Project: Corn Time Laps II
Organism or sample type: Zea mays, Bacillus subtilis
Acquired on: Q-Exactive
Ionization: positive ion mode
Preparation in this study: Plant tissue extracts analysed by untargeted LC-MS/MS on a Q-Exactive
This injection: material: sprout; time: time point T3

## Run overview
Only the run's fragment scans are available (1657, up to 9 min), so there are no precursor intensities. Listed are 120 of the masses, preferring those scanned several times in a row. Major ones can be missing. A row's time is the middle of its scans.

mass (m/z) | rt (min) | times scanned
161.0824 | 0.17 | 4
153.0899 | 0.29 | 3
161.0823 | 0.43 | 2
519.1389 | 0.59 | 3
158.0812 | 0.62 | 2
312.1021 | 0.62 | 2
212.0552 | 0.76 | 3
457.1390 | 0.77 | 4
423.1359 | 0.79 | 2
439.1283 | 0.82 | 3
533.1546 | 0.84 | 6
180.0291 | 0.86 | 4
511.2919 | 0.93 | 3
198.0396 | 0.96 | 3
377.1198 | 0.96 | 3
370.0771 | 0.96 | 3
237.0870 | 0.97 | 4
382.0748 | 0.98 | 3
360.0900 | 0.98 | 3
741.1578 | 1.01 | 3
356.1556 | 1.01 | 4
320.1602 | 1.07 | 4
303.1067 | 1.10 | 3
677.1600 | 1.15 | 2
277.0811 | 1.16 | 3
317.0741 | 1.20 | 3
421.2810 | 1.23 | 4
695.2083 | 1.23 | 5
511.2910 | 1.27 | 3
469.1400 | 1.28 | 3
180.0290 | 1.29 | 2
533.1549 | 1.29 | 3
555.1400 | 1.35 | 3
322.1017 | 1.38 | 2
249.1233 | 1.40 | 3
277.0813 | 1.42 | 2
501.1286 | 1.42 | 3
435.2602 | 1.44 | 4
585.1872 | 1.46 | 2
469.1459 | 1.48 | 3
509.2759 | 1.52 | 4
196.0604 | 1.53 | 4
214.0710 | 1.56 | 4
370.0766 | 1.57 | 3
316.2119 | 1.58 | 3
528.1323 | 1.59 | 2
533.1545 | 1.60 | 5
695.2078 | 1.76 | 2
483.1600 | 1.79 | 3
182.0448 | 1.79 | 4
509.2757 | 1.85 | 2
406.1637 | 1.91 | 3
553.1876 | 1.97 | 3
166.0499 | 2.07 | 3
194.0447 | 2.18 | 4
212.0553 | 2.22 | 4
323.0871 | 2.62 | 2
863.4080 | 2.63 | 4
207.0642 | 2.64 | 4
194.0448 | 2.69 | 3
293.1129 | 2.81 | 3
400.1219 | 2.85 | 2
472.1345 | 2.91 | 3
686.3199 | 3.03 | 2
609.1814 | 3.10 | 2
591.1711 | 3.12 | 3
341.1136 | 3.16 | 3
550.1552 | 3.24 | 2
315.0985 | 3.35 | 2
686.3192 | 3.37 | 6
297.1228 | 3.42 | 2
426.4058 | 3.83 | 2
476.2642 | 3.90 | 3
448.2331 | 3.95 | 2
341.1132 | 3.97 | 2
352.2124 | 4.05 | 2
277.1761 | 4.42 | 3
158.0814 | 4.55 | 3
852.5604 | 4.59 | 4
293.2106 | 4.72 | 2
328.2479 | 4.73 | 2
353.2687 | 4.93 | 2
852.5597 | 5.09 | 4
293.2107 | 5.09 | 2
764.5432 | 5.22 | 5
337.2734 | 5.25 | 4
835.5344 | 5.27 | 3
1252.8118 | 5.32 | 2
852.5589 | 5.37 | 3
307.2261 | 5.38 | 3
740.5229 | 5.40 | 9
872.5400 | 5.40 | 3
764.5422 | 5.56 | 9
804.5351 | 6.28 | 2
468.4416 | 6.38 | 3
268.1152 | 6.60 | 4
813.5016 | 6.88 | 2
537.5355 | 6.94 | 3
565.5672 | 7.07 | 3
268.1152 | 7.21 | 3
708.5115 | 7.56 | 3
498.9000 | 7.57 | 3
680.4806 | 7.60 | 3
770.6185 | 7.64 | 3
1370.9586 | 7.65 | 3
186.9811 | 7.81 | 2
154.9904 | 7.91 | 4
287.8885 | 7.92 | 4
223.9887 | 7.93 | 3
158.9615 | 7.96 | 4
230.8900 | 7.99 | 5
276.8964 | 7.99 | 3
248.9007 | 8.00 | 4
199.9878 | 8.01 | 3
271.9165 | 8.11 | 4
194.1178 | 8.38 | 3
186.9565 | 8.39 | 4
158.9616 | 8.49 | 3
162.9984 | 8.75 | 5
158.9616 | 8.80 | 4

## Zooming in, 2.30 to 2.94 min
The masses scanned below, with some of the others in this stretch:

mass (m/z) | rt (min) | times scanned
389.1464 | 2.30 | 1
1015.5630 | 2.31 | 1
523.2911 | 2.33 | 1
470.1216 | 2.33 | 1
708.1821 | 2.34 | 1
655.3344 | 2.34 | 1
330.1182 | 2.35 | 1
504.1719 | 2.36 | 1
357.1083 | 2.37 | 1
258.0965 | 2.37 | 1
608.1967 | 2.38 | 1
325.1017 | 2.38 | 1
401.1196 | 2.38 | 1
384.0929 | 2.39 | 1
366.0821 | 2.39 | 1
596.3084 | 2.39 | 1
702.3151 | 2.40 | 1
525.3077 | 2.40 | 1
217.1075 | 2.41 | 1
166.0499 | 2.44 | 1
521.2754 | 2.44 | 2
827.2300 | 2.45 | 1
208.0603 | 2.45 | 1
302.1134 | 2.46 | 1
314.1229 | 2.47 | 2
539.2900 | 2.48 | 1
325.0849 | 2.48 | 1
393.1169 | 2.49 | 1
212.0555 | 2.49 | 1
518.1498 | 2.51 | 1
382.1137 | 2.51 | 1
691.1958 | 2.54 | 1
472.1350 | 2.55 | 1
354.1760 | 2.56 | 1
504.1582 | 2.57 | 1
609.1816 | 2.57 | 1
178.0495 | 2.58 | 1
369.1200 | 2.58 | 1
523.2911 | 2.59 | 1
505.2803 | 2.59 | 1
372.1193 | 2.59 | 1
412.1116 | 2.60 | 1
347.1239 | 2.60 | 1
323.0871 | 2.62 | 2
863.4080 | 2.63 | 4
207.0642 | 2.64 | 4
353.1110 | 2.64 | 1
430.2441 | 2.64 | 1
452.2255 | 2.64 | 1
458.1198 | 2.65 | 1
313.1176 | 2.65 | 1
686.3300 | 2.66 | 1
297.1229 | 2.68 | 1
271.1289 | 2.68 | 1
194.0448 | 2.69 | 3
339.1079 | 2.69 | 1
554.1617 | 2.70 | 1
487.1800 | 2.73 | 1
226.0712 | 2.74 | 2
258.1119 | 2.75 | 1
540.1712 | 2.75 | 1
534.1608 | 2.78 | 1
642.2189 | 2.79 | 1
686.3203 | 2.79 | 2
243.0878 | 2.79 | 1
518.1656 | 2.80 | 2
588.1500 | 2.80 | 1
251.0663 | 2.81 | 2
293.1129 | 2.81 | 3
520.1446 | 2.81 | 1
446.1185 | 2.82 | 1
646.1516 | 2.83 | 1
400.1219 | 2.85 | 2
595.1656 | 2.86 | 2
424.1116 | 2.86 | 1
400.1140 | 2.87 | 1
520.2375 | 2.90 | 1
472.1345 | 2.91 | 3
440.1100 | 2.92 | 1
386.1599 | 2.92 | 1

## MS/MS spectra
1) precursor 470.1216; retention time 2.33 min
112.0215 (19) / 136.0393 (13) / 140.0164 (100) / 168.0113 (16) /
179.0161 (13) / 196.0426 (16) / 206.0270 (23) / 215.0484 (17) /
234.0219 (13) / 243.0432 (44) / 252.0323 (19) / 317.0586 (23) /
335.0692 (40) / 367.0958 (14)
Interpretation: Candidate ion formulas, none certain: C19H24N3O9S+ 0.11. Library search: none.

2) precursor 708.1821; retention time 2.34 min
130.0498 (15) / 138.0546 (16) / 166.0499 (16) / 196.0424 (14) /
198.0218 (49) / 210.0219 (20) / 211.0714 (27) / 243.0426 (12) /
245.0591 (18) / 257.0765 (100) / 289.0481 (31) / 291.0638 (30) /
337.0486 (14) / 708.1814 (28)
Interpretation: By mass alone: 130.0498 C5H8NO3+. Formula: undetermined. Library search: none.

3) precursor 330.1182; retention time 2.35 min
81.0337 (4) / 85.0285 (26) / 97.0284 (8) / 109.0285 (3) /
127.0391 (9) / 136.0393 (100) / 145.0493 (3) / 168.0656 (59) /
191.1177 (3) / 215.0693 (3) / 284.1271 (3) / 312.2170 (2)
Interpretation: Ion formula C14H20NO8+; adduct and structure open.
Annotated peaks:
81.0337: C5H5O+
85.0285: C4H5O2+
97.0284: C5H5O2+
127.0391: C6H7O3+
136.0393: C7H6NO2+
168.0656: C8H10NO3+

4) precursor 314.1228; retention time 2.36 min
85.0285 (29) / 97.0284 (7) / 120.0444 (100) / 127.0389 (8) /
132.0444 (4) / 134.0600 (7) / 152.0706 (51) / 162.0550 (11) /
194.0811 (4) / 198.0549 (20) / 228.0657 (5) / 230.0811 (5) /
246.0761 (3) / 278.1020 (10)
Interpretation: Ion C14H20NO7+, likely [M+H]+ of C14H19NO7; structure open. Class: Benzene and substituted derivatives.
Annotated peaks:
85.0285: C4H5O2+
97.0284: C5H5O2+
120.0444: C7H6NO+
127.0389: C6H7O3+
132.0444: C8H6NO+
134.0600: C8H8NO+
152.0706: C8H10NO2+
162.0550: C9H8NO2+
194.0811: C10H12NO3+
198.0549: C12H8NO2+
228.0657: C13H10NO3+
230.0811: C13H12NO3+
278.1020: C14H16NO5+ loss of 2 H2O
Ranked candidates for C14H19NO7 [M+H]+:
COC(=O)c1ccccc1NC1OC(CO)C(O)C(O)C1O (in silico), p=0.13
none of these, p=0.87

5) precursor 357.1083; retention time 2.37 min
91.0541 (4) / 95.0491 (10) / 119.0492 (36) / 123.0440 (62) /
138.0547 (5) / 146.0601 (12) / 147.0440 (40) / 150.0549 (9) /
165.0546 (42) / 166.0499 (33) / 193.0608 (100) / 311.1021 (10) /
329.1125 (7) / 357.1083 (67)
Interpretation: Ion C18H17N2O6+, likely [M+H]+ of C18H16N2O6; structure open. Class: Carboxylic acids and derivatives.
Annotated peaks:
91.0541: C7H7+
95.0491: C6H7O+
119.0492: C8H7O+
123.0440: C7H7O2+
138.0547: C7H8NO2+
146.0601: C9H8NO+
147.0440: C9H7O2+
150.0549: C8H8NO2+
165.0546: C9H9O3+
166.0499: C8H8NO3+
193.0608: C9H9N2O3+
311.1021: C17H15N2O4+ loss of CH2O2
329.1125: C17H17N2O5+ loss of CO
357.1083: C18H17N2O6+ precursor

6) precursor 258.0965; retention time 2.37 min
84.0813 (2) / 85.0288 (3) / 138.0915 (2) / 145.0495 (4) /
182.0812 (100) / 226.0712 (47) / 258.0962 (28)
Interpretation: Best ion formula, uncertain: C11H16NO6+.
Annotated peaks:
182.0812: C9H12NO3+ loss of C2H4O3
226.0712: C10H12NO5+ loss of CH4O
258.0962: C11H16NO6+ precursor

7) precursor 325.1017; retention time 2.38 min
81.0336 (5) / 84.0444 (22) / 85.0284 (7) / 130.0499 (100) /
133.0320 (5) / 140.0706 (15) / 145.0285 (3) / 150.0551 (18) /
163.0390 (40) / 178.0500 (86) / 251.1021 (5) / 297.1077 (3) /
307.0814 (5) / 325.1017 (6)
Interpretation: By mass alone: 140.0706 C7H10NO2+, 130.0499 C5H8NO3+, 85.0284 C4H5O2+, 84.0444 C4H6NO+. Candidate ion formulas, none certain: C14H17N2O7+ 0.24. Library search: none.

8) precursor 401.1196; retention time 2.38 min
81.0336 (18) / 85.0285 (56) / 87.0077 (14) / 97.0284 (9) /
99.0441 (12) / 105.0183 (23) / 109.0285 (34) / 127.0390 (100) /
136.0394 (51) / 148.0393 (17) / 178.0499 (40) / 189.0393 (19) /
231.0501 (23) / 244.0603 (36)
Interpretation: Ion C16H21N2O10+, likely [M+NH4]+ of C16H17NO10; structure open.
Annotated peaks:
81.0336: C5H5O+
85.0285: C4H5O2+
87.0077: C3H3O3+
97.0284: C5H5O2+
99.0441: C5H7O2+
105.0183: C3H5O4+
109.0285: C6H5O2+
127.0390: C6H7O3+
136.0394: C7H6NO2+
148.0393: C8H6NO2+
178.0499: C9H8NO3+
189.0393: C7H9O6+
231.0501: C9H11O7+
244.0603: C13H10NO4+

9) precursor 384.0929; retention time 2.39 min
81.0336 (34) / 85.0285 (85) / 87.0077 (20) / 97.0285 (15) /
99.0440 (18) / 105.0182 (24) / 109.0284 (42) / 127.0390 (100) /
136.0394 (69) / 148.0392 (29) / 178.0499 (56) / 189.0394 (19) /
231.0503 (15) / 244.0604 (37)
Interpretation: Elutes with scan 8, and the two masses fit one molecule, C16H17NO10, as [M+NH4]+ there and [M+H]+ here. The ion is then C16H18NO10+.
Annotated peaks:
81.0336: C5H5O+
85.0285: C4H5O2+
87.0077: C3H3O3+
97.0285: C5H5O2+
99.0440: C5H7O2+
105.0182: C3H5O4+
109.0284: C6H5O2+
127.0390: C6H7O3+
136.0394: C7H6NO2+
148.0392: C8H6NO2+
178.0499: C9H8NO3+
189.0394: C7H9O6+
231.0503: C9H11O7+
244.0604: C13H10NO4+

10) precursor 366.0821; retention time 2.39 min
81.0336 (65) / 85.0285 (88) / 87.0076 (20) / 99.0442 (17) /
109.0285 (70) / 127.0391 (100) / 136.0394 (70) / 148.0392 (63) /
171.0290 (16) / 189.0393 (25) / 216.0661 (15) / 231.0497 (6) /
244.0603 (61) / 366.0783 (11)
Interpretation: Appears at about the same time as scan 8, and together they fit one molecule, C16H17NO10, as [M+NH4]+ there and [M+H-H2O]+ here. The ion is then C16H16NO9+.
Annotated peaks:
81.0336: C5H5O+
85.0285: C4H5O2+
87.0076: C3H3O3+
99.0442: C5H7O2+
109.0285: C6H5O2+
127.0391: C6H7O3+
136.0394: C7H6NO2+
148.0392: C8H6NO2+
171.0290: C7H7O5+
189.0393: C7H9O6+
216.0661: C12H10NO3+
231.0497: C9H11O7+
244.0603: C13H10NO4+
366.0783: C16H16NO9+ precursor

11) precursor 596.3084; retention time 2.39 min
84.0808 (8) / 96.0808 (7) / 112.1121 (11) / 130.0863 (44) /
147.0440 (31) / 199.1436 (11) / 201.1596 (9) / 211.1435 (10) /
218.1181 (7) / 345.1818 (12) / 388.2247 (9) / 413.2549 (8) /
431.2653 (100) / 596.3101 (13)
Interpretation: By mass alone: 130.0863 C6H12NO2+, 112.1121 C7H14N+, 96.0808 C6H10N+, 84.0808 C5H10N+. Formula: undetermined. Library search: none.

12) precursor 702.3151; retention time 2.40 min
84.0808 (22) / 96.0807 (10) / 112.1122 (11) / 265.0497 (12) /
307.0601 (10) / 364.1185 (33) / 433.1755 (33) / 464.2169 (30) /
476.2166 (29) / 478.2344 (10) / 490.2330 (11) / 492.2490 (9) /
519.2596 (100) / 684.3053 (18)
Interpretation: Mass differences fit H2O to 684.3053. By mass alone: 112.1122 C7H14N+, 96.0807 C6H10N+, 84.0808 C5H10N+. Formula: undetermined. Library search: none.

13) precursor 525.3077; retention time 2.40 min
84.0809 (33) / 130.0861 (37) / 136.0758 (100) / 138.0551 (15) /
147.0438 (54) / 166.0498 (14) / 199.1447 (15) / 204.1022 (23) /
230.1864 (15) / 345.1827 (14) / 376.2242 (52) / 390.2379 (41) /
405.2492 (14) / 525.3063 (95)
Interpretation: Ion C29H41N4O5+, likely [M+H]+ of C29H40N4O5; structure open.
Annotated peaks:
84.0809: C5H10N+
130.0861: C6H12NO2+
136.0758: C8H10NO+
138.0551: C7H8NO2+
147.0438: C9H7O2+
166.0498: C8H8NO3+
199.1447: C10H19N2O2+
204.1022: C12H14NO2+
230.1864: C11H24N3O2+
345.1827: C22H23N3O+•
376.2242: C20H30N3O4+
390.2379: C21H32N3O4+
405.2492: C21H33N4O4+
525.3063: C29H41N4O5+ precursor

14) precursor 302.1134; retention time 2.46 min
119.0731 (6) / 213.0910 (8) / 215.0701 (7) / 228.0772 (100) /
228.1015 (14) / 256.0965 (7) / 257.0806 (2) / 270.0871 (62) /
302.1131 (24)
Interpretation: Best formula C15H15N3O4 as [M+H]+; not identified further.
Annotated peaks:
213.0910: C14H13O2+ loss of CH3N3O2
215.0701: C13H11O3+ loss of C2H5N3O
228.0772: C12H10N3O2+ loss of C3H6O2
228.1015: C14H14NO2+ loss of CH2N2O2
270.0871: C14H12N3O3+ loss of CH4O
302.1131: C15H16N3O4+ precursor

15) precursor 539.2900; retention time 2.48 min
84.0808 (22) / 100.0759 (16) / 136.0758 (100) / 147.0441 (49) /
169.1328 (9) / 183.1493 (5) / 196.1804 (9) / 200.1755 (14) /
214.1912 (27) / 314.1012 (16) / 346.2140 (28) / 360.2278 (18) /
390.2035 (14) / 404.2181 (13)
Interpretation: By mass alone: 136.0758 C8H10NO+, 100.0759 C5H10NO+, 84.0808 C5H10N+. Candidate ion formulas, none certain: C26H43N4O6S+ 0.16. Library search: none.

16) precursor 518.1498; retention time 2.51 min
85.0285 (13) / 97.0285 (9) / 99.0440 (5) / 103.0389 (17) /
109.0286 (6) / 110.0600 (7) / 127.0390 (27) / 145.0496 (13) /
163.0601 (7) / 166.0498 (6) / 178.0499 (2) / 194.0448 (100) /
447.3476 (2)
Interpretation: Ion formula C21H28NO14+; adduct and structure open. Class: Saccharolipids.
Annotated peaks:
85.0285: C4H5O2+
97.0285: C5H5O2+
99.0440: C5H7O2+
103.0389: C4H7O3+
109.0286: C6H5O2+
110.0600: C6H8NO+
127.0390: C6H7O3+
145.0496: C6H9O4+
163.0601: C6H11O5+
166.0498: C8H8NO3+
194.0448: C9H8NO4+

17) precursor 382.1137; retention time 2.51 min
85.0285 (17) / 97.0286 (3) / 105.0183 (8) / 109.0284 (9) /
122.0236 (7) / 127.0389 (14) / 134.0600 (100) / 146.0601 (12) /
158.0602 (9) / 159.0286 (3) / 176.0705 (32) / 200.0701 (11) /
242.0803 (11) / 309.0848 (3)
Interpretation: Ion C17H20NO9+, likely [M+H]+ of C17H19NO9; structure open.
Annotated peaks:
85.0285: C4H5O2+
105.0183: C3H5O4+
109.0284: C6H5O2+
122.0236: C6H4NO2+
127.0389: C6H7O3+
134.0600: C8H8NO+
146.0601: C9H8NO+
158.0602: C10H8NO+
176.0705: C10H10NO2+
200.0701: C12H10NO2+
242.0803: C14H12NO3+
Ranked candidates for C17H19NO9 [M+H]+:
O=C(O)CC(=O)OCC1OC(Oc2c[nH]c3ccccc23)C(O)C(O)C1O (in silico), p=0.15
none of these, p=0.85

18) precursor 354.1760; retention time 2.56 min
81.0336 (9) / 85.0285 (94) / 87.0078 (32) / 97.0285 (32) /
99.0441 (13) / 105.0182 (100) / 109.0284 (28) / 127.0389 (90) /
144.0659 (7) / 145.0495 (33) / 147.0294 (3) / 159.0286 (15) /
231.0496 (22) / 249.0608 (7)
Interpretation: Ion C14H28NO9+, likely [M+NH4]+ of C14H24O9; structure open. Class: Fatty Acyls.
Annotated peaks:
81.0336: C5H5O+
85.0285: C4H5O2+
87.0078: C3H3O3+
97.0285: C5H5O2+
99.0441: C5H7O2+
105.0182: C3H5O4+
109.0284: C6H5O2+
127.0389: C6H7O3+
145.0495: C6H9O4+
159.0286: C6H7O5+
Ranked candidates for C14H24O9 [M+NH4]+:
CC(C)CCOC1OC(COC(=O)CC(=O)O)C(O)C(O)C1O (in silico), p=0.07
CCCCCOC1OC(COC(=O)CC(=O)O)C(O)C(O)C1O (in silico), p=0.05
none of these, p=0.88

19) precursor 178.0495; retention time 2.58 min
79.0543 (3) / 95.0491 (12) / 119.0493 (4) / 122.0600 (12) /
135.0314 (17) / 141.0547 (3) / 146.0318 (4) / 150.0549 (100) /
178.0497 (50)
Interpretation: Ion formula C9H8NO3+; adduct and structure open.
Annotated peaks:
95.0491: C6H7O+ loss of C3HNO2
119.0493: C8H7O+ loss of CHNO2
122.0600: C7H8NO+ loss of C2O2
135.0314: C7H5NO2+•
150.0549: C8H8NO2+ loss of CO
178.0497: C9H8NO3+ precursor

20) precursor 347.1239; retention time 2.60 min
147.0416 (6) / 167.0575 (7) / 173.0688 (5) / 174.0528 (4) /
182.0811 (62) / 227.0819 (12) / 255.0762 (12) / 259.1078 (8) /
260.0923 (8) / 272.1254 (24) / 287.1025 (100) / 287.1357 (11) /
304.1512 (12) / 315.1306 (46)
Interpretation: Ion C17H19N2O6+, likely [M+H]+ of C17H18N2O6; structure open.
Annotated peaks:
182.0811: C9H12NO3+
227.0819: C13H11N2O2+
255.0762: C14H11N2O3+ loss of C3H8O3
259.1078: C14H15N2O3+ loss of C3H4O3
260.0923: C14H14NO4+ loss of C3H5NO2
287.1025: C15H15N2O4+ loss of C2H4O2

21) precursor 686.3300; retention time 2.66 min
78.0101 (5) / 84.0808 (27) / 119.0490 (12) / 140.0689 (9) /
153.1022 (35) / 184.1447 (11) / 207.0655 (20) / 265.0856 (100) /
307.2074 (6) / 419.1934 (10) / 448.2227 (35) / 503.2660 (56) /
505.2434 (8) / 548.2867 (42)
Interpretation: By mass alone: 153.1022 C8H13N2O+, 84.0808 C5H10N+. Formula: undetermined. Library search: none.

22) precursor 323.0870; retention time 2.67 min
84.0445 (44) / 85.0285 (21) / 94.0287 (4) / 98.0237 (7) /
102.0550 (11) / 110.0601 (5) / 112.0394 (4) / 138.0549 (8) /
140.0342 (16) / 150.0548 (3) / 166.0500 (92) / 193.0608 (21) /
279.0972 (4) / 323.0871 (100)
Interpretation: C14H15N2O7+ fits the precursor's mass; [M+H]+ of C14H14N2O7. Structure not assigned.
Annotated peaks:
84.0445: C4H6NO+
85.0285: C4H5O2+
98.0237: C4H4NO2+
102.0550: C4H8NO2+
110.0601: C6H8NO+
112.0394: C5H6NO2+
138.0549: C7H8NO2+
140.0342: C6H6NO3+
166.0500: C8H8NO3+
193.0608: C9H9N2O3+
323.0871: C14H15N2O7+ precursor

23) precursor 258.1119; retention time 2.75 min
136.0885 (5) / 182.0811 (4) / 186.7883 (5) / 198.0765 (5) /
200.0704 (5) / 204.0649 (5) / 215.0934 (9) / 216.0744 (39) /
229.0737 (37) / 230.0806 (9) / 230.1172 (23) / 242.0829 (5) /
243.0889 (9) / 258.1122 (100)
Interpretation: Best ion formula, uncertain: C15H16NO3+.
Annotated peaks:
136.0885: C9H12O+•
182.0811: C9H12NO3+ loss of C6H4
200.0704: C12H10NO2+ loss of C3H6O
204.0649: C11H10NO3+ loss of C4H6
215.0934: C13H13NO2+•
229.0737: C13H11NO3+•
230.0806: C13H12NO3+ loss of C2H4
230.1172: C14H16NO2+ loss of CO
243.0889: C14H13NO3+•
258.1122: C15H16NO3+ precursor

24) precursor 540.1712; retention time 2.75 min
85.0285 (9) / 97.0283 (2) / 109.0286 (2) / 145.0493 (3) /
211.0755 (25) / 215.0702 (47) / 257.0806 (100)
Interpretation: Ion C24H30NO13+, likely [M+NH4]+ of C24H26O13; structure open.
Annotated peaks:
85.0285: C4H5O2+
211.0755: C14H11O2+
215.0702: C13H11O3+
257.0806: C15H13O4+

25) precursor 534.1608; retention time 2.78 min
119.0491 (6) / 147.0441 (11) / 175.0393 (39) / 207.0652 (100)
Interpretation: Ion formula C25H28NO12+; adduct and structure open.
Annotated peaks:
119.0491: C8H7O+
147.0441: C9H7O2+
175.0393: C10H7O3+
207.0652: C11H11O4+

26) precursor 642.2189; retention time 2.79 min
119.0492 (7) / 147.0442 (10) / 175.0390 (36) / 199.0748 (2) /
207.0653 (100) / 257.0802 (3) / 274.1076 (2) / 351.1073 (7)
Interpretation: Ion formula C32H36NO13+; adduct and structure open.
Annotated peaks:
119.0492: C8H7O+
147.0442: C9H7O2+
175.0390: C10H7O3+
207.0653: C11H11O4+
351.1073: C17H19O8+

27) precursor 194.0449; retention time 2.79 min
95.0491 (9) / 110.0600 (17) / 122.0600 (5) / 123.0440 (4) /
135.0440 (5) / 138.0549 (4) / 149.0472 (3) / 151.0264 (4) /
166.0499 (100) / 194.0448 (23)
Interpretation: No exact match. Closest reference: ABOA, CC(=O)c1cccc2oc(=O)[nH]c12 ([M+H]+ 178.0499), shifted by +15.9949 (+O). Formula C9H7NO4, [M+H]+. Treat the relationship as a lead only.
Annotated peaks:
95.0491: C6H7O+ loss of C3HNO3
122.0600: C7H8NO+ loss of C2O3
123.0440: C7H7O2+ loss of C2HNO2
138.0549: C7H8NO2+ loss of C2O2
166.0499: C8H8NO3+ loss of CO
194.0448: C9H8NO4+ precursor

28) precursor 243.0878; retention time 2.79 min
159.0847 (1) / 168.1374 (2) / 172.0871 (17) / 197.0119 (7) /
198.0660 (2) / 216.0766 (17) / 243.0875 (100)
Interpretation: lumichrome, Cc1cc2nc3[nH]c(=O)[nH]c(=O)c3nc2cc1C; C12H10N4O2, [M+H]+. No standard was run. Class: Pteridines and derivatives.
Annotated peaks:
172.0871: C10H10N3+ loss of C2HNO2
198.0660: C11H8N3O+ loss of CH3NO
216.0766: C11H10N3O2+ loss of HCN
243.0875: C12H11N4O2+ precursor
Ranked candidates for C12H10N4O2 [M+H]+:
lumichrome, Cc1cc2nc3[nH]c(=O)[nH]c(=O)c3nc2cc1C, p=0.91
none of these, p=0.09

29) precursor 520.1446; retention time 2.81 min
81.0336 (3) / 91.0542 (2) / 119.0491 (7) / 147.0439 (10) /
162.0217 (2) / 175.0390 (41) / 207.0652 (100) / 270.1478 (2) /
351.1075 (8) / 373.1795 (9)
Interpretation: Ion formula C24H26NO12+; adduct and structure open.
Annotated peaks:
119.0491: C8H7O+
147.0439: C9H7O2+
175.0390: C10H7O3+
207.0652: C11H11O4+
351.1075: C17H19O8+

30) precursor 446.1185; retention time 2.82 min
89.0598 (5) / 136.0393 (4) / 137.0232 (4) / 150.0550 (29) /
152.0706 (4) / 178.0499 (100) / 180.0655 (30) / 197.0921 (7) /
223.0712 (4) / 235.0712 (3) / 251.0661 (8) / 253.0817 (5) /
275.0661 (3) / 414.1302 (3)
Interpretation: Best ion formula, uncertain: C20H20N3O9+.
Annotated peaks:
89.0598: C4H9O2+
136.0393: C7H6NO2+
150.0550: C8H8NO2+
152.0706: C8H10NO2+
178.0499: C9H8NO3+
180.0655: C9H10NO3+
197.0921: C9H13N2O3+
223.0712: C10H11N2O4+
251.0661: C11H11N2O5+
253.0817: C11H13N2O5+

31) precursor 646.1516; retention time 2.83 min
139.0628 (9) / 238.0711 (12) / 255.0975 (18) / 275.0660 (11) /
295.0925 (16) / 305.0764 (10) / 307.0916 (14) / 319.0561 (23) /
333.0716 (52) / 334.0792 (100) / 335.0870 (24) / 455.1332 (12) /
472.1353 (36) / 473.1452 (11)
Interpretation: Candidate ion formulas, none certain: C28H28N3O15+ 0.42. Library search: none.

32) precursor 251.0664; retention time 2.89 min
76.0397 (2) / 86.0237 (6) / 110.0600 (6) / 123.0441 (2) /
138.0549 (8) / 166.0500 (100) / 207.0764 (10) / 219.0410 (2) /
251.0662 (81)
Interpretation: Formula only (level 4): ion C11H11N2O5+; adduct uncertain.
Annotated peaks:
86.0237: C3H4NO2+
110.0600: C6H8NO+
138.0549: C7H8NO2+
166.0500: C8H8NO3+ loss of C3H3NO2
207.0764: C10H11N2O3+ loss of CO2
251.0662: C11H11N2O5+ precursor

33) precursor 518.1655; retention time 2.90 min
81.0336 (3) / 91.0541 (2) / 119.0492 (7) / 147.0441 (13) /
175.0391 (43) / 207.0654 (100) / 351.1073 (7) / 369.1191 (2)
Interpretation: Ion formula C25H28NO11+; adduct and structure open. Class: Organooxygen compounds.
Annotated peaks:
119.0492: C8H7O+
147.0441: C9H7O2+
175.0391: C10H7O3+
207.0654: C11H11O4+
351.1073: C17H19O8+

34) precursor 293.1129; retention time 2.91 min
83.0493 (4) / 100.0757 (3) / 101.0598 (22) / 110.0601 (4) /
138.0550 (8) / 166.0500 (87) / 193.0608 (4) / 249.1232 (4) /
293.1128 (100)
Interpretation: Level 4: C14H17N2O5+.
Annotated peaks:
83.0493: C5H7O+
101.0598: C5H9O2+
110.0601: C6H8NO+
138.0550: C7H8NO2+
166.0500: C8H8NO3+
193.0608: C9H9N2O3+
249.1232: C13H17N2O3+ loss of CO2
293.1128: C14H17N2O5+ precursor

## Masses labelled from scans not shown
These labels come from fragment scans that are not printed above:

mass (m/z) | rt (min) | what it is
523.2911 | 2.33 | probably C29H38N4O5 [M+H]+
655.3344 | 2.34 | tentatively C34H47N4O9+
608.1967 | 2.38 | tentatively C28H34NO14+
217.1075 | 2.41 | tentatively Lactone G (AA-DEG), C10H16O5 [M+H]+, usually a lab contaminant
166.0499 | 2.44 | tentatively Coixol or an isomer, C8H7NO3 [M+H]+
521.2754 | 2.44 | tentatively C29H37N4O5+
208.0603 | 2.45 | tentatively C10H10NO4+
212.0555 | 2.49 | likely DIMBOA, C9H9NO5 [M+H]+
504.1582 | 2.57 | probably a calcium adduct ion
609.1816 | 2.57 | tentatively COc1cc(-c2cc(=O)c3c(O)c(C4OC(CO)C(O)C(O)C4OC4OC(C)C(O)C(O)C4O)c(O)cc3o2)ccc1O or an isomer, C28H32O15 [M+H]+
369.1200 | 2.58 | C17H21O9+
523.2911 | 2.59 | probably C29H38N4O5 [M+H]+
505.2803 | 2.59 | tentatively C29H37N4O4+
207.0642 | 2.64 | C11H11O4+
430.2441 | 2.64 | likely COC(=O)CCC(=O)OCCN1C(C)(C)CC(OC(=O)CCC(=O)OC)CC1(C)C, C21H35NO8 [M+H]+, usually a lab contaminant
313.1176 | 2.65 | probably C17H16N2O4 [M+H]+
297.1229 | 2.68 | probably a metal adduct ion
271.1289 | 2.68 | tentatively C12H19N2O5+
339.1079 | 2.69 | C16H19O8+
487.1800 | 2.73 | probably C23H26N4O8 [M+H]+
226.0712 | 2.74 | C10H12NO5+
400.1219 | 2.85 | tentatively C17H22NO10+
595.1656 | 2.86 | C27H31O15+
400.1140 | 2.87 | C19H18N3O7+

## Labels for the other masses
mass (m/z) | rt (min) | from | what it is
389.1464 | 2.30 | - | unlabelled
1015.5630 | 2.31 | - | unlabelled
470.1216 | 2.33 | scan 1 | unlabelled
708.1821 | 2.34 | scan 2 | unlabelled
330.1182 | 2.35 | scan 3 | C14H20NO8+
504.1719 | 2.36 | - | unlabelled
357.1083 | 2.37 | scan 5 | probably C18H16N2O6 [M+H]+
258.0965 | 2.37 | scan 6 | tentatively C11H16NO6+
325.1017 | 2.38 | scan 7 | unlabelled
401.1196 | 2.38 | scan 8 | probably C16H17NO10 [M+NH4]+
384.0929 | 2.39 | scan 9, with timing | probably [M+H]+ of the molecule that gives 401.1196 (C16H17NO10)
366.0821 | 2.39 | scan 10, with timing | probably [M+H-H2O]+ of the molecule that gives 401.1196 (C16H17NO10)
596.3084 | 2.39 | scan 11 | unlabelled
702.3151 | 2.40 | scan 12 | unlabelled
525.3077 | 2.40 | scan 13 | probably C29H40N4O5 [M+H]+
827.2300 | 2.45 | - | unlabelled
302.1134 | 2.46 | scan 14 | probably C15H15N3O4 [M+H]+
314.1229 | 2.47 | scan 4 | probably C14H19NO7 [M+H]+
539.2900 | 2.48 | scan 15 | unlabelled
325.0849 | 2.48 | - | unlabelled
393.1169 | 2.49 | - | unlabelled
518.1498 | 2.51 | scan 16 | C21H28NO14+
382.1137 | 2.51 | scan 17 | probably C17H19NO9 [M+H]+
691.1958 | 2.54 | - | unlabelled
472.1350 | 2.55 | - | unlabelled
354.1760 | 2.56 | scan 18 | probably C14H24O9 [M+NH4]+
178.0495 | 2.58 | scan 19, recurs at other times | C9H8NO3+ (perhaps background, or a peak's tail)
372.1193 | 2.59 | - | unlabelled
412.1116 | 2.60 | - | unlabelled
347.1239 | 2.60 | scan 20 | probably C17H18N2O6 [M+H]+
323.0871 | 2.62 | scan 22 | probably C14H14N2O7 [M+H]+
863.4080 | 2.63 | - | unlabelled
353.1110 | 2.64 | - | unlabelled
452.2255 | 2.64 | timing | probably [M+Na]+ of the molecule that gives 430.2441 (C21H35NO8), usually a lab contaminant
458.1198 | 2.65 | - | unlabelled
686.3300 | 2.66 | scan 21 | unlabelled
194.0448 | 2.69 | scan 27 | probably C9H7NO4 [M+H]+
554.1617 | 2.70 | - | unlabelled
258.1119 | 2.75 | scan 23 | tentatively C15H16NO3+
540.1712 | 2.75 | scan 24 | probably C24H26O13 [M+NH4]+
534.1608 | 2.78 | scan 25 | C25H28NO12+
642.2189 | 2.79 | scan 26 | C32H36NO13+
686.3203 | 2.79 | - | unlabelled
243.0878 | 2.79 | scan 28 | lumichrome, C12H10N4O2 [M+H]+
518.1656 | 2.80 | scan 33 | C25H28NO11+
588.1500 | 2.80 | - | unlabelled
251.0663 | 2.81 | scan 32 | C11H11N2O5+
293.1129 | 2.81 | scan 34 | C14H17N2O5+
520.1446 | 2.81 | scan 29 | C24H26NO12+
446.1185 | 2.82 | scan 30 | tentatively C20H20N3O9+
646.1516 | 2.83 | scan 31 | unlabelled
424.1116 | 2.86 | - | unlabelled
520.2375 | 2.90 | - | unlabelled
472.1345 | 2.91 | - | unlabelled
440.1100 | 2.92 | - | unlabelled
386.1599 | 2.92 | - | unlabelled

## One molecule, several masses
- At 2.38 min, 3 masses probably come from one molecule, C16H17NO10: 401.1196 [M+NH4]+, 384.0929 [M+H]+ and 366.0821 [M+H-H2O]+.
- At 2.64 min, 2 masses probably come from one molecule, likely COC(=O)CCC(=O)OCCN1C(C)(C)CC(OC(=O)CCC(=O)OC)CC1(C)C (C21H35NO8), usually a lab contaminant: 430.2441 [M+H]+ and 452.2255 [M+Na]+.